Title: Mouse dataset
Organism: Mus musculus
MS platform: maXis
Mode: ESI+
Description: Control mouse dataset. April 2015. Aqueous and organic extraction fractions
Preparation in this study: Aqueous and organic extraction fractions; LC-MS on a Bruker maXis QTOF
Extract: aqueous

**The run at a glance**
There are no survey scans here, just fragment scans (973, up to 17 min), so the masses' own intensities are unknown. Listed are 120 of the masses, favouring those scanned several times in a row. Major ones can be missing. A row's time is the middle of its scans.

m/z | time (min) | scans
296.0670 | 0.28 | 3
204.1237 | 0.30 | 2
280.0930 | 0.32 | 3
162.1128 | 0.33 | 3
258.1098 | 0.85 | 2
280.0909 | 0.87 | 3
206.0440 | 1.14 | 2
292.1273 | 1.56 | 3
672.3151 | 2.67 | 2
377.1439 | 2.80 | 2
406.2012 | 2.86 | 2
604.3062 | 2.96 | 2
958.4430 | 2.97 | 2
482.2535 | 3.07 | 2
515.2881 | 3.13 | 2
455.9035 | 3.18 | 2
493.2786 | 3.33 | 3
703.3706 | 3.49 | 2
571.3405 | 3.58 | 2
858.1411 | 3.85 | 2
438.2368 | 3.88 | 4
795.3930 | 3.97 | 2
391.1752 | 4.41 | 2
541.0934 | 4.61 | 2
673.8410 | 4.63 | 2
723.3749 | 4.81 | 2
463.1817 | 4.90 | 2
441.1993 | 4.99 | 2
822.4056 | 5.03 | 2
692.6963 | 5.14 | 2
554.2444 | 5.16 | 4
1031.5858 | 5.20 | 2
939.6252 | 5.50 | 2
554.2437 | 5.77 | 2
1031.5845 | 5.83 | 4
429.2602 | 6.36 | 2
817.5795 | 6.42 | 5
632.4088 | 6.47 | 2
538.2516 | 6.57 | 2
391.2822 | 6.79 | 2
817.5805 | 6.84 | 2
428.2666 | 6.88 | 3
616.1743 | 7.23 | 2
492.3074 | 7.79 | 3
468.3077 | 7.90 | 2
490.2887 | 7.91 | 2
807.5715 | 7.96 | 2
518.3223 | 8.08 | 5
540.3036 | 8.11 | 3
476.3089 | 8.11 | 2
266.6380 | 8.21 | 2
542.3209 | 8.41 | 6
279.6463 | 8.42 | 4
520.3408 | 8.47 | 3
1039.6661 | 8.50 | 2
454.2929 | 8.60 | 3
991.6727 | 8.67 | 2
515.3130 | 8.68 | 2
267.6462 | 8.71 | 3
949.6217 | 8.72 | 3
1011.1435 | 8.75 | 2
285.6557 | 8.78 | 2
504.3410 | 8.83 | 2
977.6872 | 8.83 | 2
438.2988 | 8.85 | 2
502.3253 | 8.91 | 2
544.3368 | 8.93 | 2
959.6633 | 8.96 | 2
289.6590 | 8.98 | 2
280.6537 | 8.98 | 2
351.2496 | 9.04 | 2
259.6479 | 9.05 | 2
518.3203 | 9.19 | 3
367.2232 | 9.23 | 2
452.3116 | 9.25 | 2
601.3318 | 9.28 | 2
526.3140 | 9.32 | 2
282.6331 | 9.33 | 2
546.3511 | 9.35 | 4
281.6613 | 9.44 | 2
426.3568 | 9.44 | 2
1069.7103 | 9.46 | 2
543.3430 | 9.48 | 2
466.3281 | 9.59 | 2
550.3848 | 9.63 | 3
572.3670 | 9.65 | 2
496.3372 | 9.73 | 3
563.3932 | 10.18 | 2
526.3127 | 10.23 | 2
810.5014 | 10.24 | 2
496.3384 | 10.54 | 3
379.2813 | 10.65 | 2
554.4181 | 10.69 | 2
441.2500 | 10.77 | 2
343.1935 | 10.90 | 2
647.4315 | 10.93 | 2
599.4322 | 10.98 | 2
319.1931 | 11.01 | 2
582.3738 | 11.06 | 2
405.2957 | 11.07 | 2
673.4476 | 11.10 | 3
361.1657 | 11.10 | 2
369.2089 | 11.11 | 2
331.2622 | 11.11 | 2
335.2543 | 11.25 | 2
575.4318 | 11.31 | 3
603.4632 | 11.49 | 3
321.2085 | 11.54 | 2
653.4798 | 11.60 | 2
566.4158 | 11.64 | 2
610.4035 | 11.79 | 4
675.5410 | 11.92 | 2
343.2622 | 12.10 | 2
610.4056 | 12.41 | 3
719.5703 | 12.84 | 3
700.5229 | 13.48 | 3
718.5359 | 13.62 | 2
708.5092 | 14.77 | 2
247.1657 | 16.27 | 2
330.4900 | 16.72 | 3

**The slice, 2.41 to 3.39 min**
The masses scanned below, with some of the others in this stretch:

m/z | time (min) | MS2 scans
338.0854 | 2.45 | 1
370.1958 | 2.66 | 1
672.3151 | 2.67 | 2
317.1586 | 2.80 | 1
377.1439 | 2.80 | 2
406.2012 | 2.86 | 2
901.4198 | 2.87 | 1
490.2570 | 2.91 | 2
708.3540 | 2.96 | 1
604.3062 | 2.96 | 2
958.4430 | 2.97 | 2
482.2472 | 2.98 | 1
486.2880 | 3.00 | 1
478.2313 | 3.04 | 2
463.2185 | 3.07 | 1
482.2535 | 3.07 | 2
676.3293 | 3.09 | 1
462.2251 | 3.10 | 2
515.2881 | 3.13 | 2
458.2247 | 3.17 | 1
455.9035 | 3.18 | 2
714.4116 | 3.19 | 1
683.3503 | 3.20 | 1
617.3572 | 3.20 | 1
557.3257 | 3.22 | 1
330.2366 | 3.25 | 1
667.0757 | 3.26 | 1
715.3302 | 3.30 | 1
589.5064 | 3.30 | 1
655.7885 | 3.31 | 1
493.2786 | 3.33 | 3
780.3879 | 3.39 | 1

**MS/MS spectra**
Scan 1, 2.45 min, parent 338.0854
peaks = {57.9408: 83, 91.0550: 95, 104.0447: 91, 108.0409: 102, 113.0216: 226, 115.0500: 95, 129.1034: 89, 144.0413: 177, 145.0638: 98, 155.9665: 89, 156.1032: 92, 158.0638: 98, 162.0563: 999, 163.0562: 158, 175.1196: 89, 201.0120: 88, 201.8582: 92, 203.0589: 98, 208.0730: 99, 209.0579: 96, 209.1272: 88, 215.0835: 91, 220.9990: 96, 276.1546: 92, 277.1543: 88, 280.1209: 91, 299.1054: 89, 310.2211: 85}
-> Ion formula probably C15H16NO8+.

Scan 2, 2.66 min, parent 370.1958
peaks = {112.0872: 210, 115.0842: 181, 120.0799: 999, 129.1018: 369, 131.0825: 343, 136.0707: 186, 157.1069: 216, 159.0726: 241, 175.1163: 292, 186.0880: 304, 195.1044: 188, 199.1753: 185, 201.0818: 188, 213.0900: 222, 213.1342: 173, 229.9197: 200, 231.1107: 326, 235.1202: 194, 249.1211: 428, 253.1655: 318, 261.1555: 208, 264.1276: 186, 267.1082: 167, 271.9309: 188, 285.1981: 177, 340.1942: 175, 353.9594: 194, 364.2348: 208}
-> Candidate ion formulas, none certain: C17H28N3O6+, score 0.09. Small ions: 120.0799 C8H10N+. Often a marker: 120.0799 (phenylalanine immonium); isomers are possible.

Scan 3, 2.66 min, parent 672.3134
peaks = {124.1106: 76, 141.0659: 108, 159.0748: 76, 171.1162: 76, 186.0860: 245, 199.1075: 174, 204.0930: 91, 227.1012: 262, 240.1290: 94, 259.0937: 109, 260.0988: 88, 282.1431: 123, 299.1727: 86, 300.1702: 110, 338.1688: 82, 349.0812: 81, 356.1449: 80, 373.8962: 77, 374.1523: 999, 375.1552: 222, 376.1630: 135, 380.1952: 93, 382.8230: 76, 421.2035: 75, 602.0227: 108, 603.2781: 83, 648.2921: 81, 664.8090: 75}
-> Likely formula C28H45N7O12 ([M+H]+, ion C28H46N7O12+). A better scan would help confirm this.
Peaks: 124.1106 C8H14N+; 141.0659 C6H9N2O2+; 171.1162 C13H15+; 186.0860 C7H12N3O3+; 199.1075 C9H15N2O3+; 227.1012 C10H15N2O4+; 240.1290 C6H18N5O5+; 259.0937 C11H11N6O2+; 260.0988 C8H14N5O5+; 282.1431 C13H20N3O4+; 300.1702 C17H22N3O2+; 338.1688 C16H24N3O5+

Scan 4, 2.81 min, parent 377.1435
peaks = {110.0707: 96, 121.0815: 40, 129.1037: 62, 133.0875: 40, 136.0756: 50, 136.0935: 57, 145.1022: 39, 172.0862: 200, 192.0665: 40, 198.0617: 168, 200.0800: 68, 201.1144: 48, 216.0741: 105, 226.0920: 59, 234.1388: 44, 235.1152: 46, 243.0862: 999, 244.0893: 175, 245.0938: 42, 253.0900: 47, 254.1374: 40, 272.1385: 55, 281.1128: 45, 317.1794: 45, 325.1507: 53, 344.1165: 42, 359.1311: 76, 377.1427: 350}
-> Likely Riboflavin, Cc1cc2nc3c(=O)[nH]c(=O)nc-3n(CC(O)C(O)C(O)CO)c2cc1C (C17H20N4O6, [M+H]+). Class: Pteridines and derivatives.
Peaks: 110.0707 C5H8N3+; 136.0756 C8H10NO+; 172.0862 C10H10N3+; 198.0617 C8H10N2O4+•; 200.0800 C11H10N3O+; 216.0741 C8H12N2O5+•; 272.1385 C15H18N3O2+; 281.1128 C13H17N2O5+; 377.1427 precursor
Possible structures for C17H20N4O6 [M+H]+ (probability): Riboflavin, Cc1cc2nc3c(=O)[nH]c(=O)nc-3n(CC(O)C(O)C(O)CO)c2cc1C: 87%; something else: 13%

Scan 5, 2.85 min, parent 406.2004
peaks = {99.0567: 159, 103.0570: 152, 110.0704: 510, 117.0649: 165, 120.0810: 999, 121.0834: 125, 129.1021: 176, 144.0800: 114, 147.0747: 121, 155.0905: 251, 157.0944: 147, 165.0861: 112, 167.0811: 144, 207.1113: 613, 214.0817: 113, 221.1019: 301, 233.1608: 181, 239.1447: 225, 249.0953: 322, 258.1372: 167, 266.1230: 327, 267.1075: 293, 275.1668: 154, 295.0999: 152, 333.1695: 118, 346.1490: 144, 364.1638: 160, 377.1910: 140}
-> Small ions: 144.0800 C10H10N+, 120.0810 C8H10N+, 117.0649 C4H9N2O2+, 110.0704 C5H8N3+. Often a marker: 120.0810 (phenylalanine immonium), 110.0704 (histidine immonium); isomers are possible.

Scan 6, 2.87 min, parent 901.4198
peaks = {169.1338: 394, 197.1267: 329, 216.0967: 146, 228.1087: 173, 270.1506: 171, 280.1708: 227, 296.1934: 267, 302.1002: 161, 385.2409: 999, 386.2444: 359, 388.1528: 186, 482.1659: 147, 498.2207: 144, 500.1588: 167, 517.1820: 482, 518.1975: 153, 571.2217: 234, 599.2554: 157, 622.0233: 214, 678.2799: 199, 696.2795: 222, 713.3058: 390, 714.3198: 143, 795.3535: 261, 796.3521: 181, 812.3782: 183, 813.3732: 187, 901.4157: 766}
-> Small ions: 169.1338 C9H17N2O+.

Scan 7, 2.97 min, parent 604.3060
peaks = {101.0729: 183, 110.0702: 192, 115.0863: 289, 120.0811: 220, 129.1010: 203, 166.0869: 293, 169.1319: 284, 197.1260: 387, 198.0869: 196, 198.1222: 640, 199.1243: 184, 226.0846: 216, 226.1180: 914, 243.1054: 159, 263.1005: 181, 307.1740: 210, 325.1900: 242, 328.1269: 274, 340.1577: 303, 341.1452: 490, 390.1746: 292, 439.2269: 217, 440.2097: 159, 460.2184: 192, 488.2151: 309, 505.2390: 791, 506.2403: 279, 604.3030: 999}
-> Small ions: 166.0869 C9H12NO2+, 120.0811 C8H10N+, 115.0863 C5H11N2O+. Often a marker: 120.0811 (phenylalanine immonium); isomers are possible.

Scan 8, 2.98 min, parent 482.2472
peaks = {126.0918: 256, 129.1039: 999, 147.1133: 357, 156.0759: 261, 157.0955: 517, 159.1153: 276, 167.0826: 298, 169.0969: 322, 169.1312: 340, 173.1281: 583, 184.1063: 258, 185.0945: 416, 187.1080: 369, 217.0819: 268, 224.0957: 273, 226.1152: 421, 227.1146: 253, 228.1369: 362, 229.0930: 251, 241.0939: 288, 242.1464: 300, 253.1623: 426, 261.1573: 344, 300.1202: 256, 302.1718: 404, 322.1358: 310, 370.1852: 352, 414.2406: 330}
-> Small ions: 156.0759 C6H10N3O2+, 126.0918 C7H12NO+.

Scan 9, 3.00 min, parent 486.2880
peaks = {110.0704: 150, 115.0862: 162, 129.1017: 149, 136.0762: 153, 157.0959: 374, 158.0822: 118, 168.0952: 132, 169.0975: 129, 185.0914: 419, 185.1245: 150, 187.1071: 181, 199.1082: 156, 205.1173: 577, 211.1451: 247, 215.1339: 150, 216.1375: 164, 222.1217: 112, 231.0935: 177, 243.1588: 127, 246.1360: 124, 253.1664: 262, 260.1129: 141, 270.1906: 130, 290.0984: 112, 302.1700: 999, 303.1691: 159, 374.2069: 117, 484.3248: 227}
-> Small ions: 136.0762 C8H10NO+, 115.0862 C5H11N2O+, 110.0704 C5H8N3+. Often a marker: 136.0762 (tyrosine immonium); isomers are possible.

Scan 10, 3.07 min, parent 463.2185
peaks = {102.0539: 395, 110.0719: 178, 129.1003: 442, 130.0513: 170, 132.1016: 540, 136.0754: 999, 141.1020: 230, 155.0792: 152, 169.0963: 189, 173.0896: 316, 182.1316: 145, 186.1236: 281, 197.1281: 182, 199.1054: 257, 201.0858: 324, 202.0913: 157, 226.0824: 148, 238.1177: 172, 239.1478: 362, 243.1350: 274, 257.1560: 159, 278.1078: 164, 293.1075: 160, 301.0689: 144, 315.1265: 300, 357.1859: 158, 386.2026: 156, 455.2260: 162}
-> Small ions: 102.0539 C4H8NO2+.

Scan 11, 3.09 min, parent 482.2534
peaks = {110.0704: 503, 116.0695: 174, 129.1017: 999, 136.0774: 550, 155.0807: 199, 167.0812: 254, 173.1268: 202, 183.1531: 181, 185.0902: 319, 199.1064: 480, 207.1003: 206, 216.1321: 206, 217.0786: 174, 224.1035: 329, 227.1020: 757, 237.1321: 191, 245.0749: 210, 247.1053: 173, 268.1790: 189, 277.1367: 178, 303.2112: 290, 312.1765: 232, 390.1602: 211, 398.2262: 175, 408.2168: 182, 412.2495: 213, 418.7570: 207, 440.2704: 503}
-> Small ions: 116.0695 C5H10NO2+, 110.0704 C5H8N3+. Often a marker: 110.0704 (histidine immonium); isomers are possible.

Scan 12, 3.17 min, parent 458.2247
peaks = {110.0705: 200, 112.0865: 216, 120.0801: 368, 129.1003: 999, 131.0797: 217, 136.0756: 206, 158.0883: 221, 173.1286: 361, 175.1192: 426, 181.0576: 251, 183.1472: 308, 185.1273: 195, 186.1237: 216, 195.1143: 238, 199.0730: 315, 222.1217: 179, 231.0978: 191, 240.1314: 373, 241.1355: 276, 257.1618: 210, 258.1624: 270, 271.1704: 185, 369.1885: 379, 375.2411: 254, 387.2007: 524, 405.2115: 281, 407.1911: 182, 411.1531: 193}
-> Ion formula probably C24H32N3O6+. The call may need more than this one scan.
Peaks: 110.0705 C5H8N3+; 112.0865 C5H10N3+; 120.0801 C8H10N+; 136.0756 C8H10NO+; 173.1286 C8H17N2O2+; 185.1273 C9H17N2O2+; 186.1237 C8H16N3O2+; 199.0730 C11H9N3O+•; 222.1217 C11H16N3O2+; 231.0978 C9H15N2O5+; 258.1624 C17H22O2+•; 369.1885 C17H27N3O6+•; 387.2007 C22H29NO5+•; 405.2115 C22H31NO6+•

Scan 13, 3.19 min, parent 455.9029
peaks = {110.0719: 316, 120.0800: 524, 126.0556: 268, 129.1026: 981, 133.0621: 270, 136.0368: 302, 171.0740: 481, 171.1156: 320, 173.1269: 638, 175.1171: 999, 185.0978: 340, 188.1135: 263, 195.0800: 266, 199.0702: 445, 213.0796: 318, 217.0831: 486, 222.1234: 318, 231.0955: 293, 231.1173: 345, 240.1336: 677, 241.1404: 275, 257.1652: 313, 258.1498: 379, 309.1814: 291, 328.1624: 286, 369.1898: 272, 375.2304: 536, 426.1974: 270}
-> Small ions: 129.1026 C6H13N2O+, 126.0556 C6H8NO2+, 120.0800 C8H10N+. Often a marker: 120.0800 (phenylalanine immonium); isomers are possible.

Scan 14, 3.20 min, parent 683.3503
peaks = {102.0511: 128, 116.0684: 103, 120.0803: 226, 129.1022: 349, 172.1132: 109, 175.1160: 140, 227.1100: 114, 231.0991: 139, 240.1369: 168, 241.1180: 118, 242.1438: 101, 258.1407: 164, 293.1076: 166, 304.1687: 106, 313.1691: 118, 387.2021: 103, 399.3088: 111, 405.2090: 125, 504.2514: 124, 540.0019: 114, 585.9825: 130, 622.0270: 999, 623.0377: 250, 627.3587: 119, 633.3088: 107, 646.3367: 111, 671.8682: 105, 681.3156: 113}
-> Small ions: 129.1022 C6H13N2O+, 120.0803 C8H10N+. Often a marker: 120.0803 (phenylalanine immonium); isomers are possible.

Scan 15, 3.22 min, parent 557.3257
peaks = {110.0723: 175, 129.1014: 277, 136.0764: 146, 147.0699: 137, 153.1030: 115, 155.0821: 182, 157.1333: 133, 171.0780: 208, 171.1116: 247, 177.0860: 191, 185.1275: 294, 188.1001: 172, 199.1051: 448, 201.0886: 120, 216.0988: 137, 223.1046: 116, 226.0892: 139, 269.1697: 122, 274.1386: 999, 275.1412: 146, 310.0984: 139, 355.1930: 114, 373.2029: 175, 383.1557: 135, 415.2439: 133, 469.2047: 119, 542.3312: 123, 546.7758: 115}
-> Likely formula C25H44N6O8 ([M+H]+, ion C25H45N6O8+). A better scan would help confirm this.
Peaks: 129.1014 C6H13N2O+; 155.0821 C7H11N2O2+; 157.1333 C8H17N2O+; 171.0780 C10H9N3+•; 171.1116 C8H15N2O2+; 177.0860 C6H13N2O4+; 185.1275 C9H17N2O2+; 199.1051 C7H13N5O2+•; 201.0886 C9H9N6+; 274.1386 C11H20N3O5+; 310.0984 C8H16N5O8+; 355.1930 C11H27N6O7+; 373.2029 C11H29N6O8+; 383.1557 C16H23N4O7+; 415.2439 C20H35N2O7+

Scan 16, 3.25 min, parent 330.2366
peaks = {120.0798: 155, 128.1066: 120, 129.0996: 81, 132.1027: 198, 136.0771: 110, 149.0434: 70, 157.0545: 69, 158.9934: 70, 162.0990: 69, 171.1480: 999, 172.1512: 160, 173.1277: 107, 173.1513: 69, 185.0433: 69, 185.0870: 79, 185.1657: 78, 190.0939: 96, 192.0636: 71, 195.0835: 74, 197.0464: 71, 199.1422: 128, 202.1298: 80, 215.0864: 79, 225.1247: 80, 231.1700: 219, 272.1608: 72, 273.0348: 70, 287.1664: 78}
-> Ion formula probably C16H32N3O4+.
Peaks: 120.0798 C8H10N+; 128.1066 C7H14NO+; 171.1480 C9H19N2O+; 173.1277 C8H17N2O2+; 199.1422 C10H19N2O2+; 231.1700 C11H23N2O3+; 272.1608 C12H22N3O4+
Possible structures for C16H31N3O4 [M+H]+ (probability): Val-Val-Ile, CCC(C)C(NC(=O)C(NC(=O)C(N)C(C)C)C(C)C)C(=O)O: 23%; something else: 77%

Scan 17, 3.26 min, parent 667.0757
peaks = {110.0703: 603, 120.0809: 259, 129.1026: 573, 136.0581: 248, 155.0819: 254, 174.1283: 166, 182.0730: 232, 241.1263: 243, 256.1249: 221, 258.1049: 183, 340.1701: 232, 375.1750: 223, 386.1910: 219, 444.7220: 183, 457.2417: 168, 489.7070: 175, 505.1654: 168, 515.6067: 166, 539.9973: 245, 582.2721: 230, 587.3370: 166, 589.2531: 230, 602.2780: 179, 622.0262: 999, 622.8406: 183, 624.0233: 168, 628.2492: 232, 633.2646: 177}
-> Small ions: 174.1283 C12H16N+, 129.1026 C6H13N2O+, 120.0809 C8H10N+, 110.0703 C5H8N3+. Often a marker: 120.0809 (phenylalanine immonium), 110.0703 (histidine immonium); isomers are possible.

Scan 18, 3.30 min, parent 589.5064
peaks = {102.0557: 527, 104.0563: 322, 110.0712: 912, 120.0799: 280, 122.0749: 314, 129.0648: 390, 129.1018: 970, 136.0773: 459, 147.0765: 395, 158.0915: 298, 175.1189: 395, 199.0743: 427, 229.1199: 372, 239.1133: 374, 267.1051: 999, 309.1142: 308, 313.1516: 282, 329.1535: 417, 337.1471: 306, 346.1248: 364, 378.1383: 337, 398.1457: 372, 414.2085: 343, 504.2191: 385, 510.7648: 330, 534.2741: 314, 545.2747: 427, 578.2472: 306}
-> Small ions: 158.0915 C6H12N3O2+, 129.0648 C5H9N2O2+, 120.0799 C8H10N+, 102.0557 C4H8NO2+. Often a marker: 120.0799 (phenylalanine immonium); isomers are possible.

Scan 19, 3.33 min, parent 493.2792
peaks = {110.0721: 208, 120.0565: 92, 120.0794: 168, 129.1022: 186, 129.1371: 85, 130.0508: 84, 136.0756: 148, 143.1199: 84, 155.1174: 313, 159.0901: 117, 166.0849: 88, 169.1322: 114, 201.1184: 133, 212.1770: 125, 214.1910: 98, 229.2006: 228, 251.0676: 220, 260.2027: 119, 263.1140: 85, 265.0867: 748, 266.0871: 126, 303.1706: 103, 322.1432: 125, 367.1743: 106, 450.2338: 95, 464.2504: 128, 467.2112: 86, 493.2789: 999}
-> Tentatively O=C1C2c3cc(ccc3OC2c2ccc(O)cc2)C2CC(O)=NCCCN1CCCCNCCCN2 or a related isomer (C28H36N4O4, [M+H]+). A better scan would help confirm this.
Peaks: 120.0565 C8H8O+•; 120.0794 C8H10N+; 129.1022 C6H13N2O+; 136.0756 C8H10NO+; 155.1174 C8H15N2O+; 159.0901 C10H11N2+; 166.0849 C9H12NO2+; 169.1322 C9H17N2O+; 214.1910 C11H24N3O+; 229.2006 C11H25N4O+; 251.0676 C14H9N3O2+•; 263.1140 C12H15N4O3+; 265.0867 C17H13O3+; 303.1706 C17H23N2O3+; 322.1432 C20H20NO3+; 367.1743 C20H23N4O3+; 464.2504 C27H34N3O4+; 493.2789 precursor
Possible structures for C28H36N4O4 [M+H]+ (probability): O=C1C2c3cc(ccc3OC2c2ccc(O)cc2)C2CC(O)=NCCCN1CCCCNCCCN2: 31%; O=C1CC2NCCCNCCCCN(CCCN1)C(=O)C=Cc1ccc(O)c(c1)Oc1ccc2cc1: 11%; O=C1CC2NCCCNCCCCN(CCCN1)C(=O)C1c3c(cccc32)OC1c1ccc(O)cc1: 10%; O=C1CC2NCCCCNCCCN(CCCN1)C(=O)C1c3cc2ccc3OC1c1ccc(O)cc1: 5%; something else: 43%

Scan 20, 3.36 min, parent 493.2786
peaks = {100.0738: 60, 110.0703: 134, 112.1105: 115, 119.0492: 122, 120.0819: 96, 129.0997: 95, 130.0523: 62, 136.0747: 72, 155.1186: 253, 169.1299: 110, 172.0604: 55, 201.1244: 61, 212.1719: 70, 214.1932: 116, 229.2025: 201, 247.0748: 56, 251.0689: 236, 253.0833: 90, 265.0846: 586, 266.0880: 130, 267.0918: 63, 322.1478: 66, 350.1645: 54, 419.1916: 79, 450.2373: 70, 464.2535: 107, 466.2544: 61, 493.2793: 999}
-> Tentatively O=C1C2c3cc(ccc3OC2c2ccc(O)cc2)C2CC(O)=NCCCN1CCCCNCCCN2 or a related isomer (C28H36N4O4, [M+H]+). A better scan would help confirm this.
Peaks: 110.0703 C5H8N3+; 119.0492 C8H7O+; 130.0523 C8H6N2+•; 136.0747 C8H10NO+; 172.0604 C7H10NO4+; 201.1244 C12H15N3+•; 229.2025 C11H25N4O+; 247.0748 C17H11O2+; 251.0689 C16H11O3+; 253.0833 C14H11N3O2+•; 265.0846 C17H13O3+; 450.2373 C26H32N3O4+; 464.2535 C27H34N3O4+; 466.2544 C26H34N4O4+•; 493.2793 precursor
Possible structures for C28H36N4O4 [M+H]+ (probability): O=C1C2c3cc(ccc3OC2c2ccc(O)cc2)C2CC(O)=NCCCN1CCCCNCCCN2: 31%; O=C1CC2NCCCNCCCCN(CCCN1)C(=O)C=Cc1ccc(O)c(c1)Oc1ccc2cc1: 11%; O=C1CC2NCCCNCCCCN(CCCN1)C(=O)C1c3c(cccc32)OC1c1ccc(O)cc1: 10%; O=C1CC2NCCCCNCCCN(CCCN1)C(=O)C1c3cc2ccc3OC1c1ccc(O)cc1: 5%; something else: 43%

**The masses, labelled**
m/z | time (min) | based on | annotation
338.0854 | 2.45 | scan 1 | tentatively C15H16NO8+
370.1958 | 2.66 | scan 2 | unlabelled
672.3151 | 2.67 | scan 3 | probably C28H45N7O12 [M+H]+
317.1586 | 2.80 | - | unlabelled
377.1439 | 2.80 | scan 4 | likely Riboflavin, C17H20N4O6 [M+H]+
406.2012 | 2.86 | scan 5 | unlabelled
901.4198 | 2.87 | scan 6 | unlabelled
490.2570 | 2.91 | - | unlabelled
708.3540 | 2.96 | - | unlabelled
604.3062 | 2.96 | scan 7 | unlabelled
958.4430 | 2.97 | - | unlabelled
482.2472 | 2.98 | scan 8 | unlabelled
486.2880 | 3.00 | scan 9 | unlabelled
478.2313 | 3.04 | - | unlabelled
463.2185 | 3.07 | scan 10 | unlabelled
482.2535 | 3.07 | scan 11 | unlabelled
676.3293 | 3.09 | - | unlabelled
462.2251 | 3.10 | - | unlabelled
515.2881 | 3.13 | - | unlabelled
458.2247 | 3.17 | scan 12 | tentatively C24H32N3O6+
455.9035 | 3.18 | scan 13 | unlabelled
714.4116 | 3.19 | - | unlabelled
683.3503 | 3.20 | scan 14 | unlabelled
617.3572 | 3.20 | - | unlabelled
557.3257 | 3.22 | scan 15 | probably C25H44N6O8 [M+H]+
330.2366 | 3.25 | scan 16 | tentatively C16H32N3O4+
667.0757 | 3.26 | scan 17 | unlabelled
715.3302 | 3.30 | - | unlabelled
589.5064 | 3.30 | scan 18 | unlabelled
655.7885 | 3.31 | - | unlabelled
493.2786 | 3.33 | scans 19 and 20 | tentatively O=C1C2c3cc(ccc3OC2c2ccc(O)cc2)C2CC(O)=NCCCN1CCCCNCCCN2 or an isomer, C28H36N4O4 [M+H]+
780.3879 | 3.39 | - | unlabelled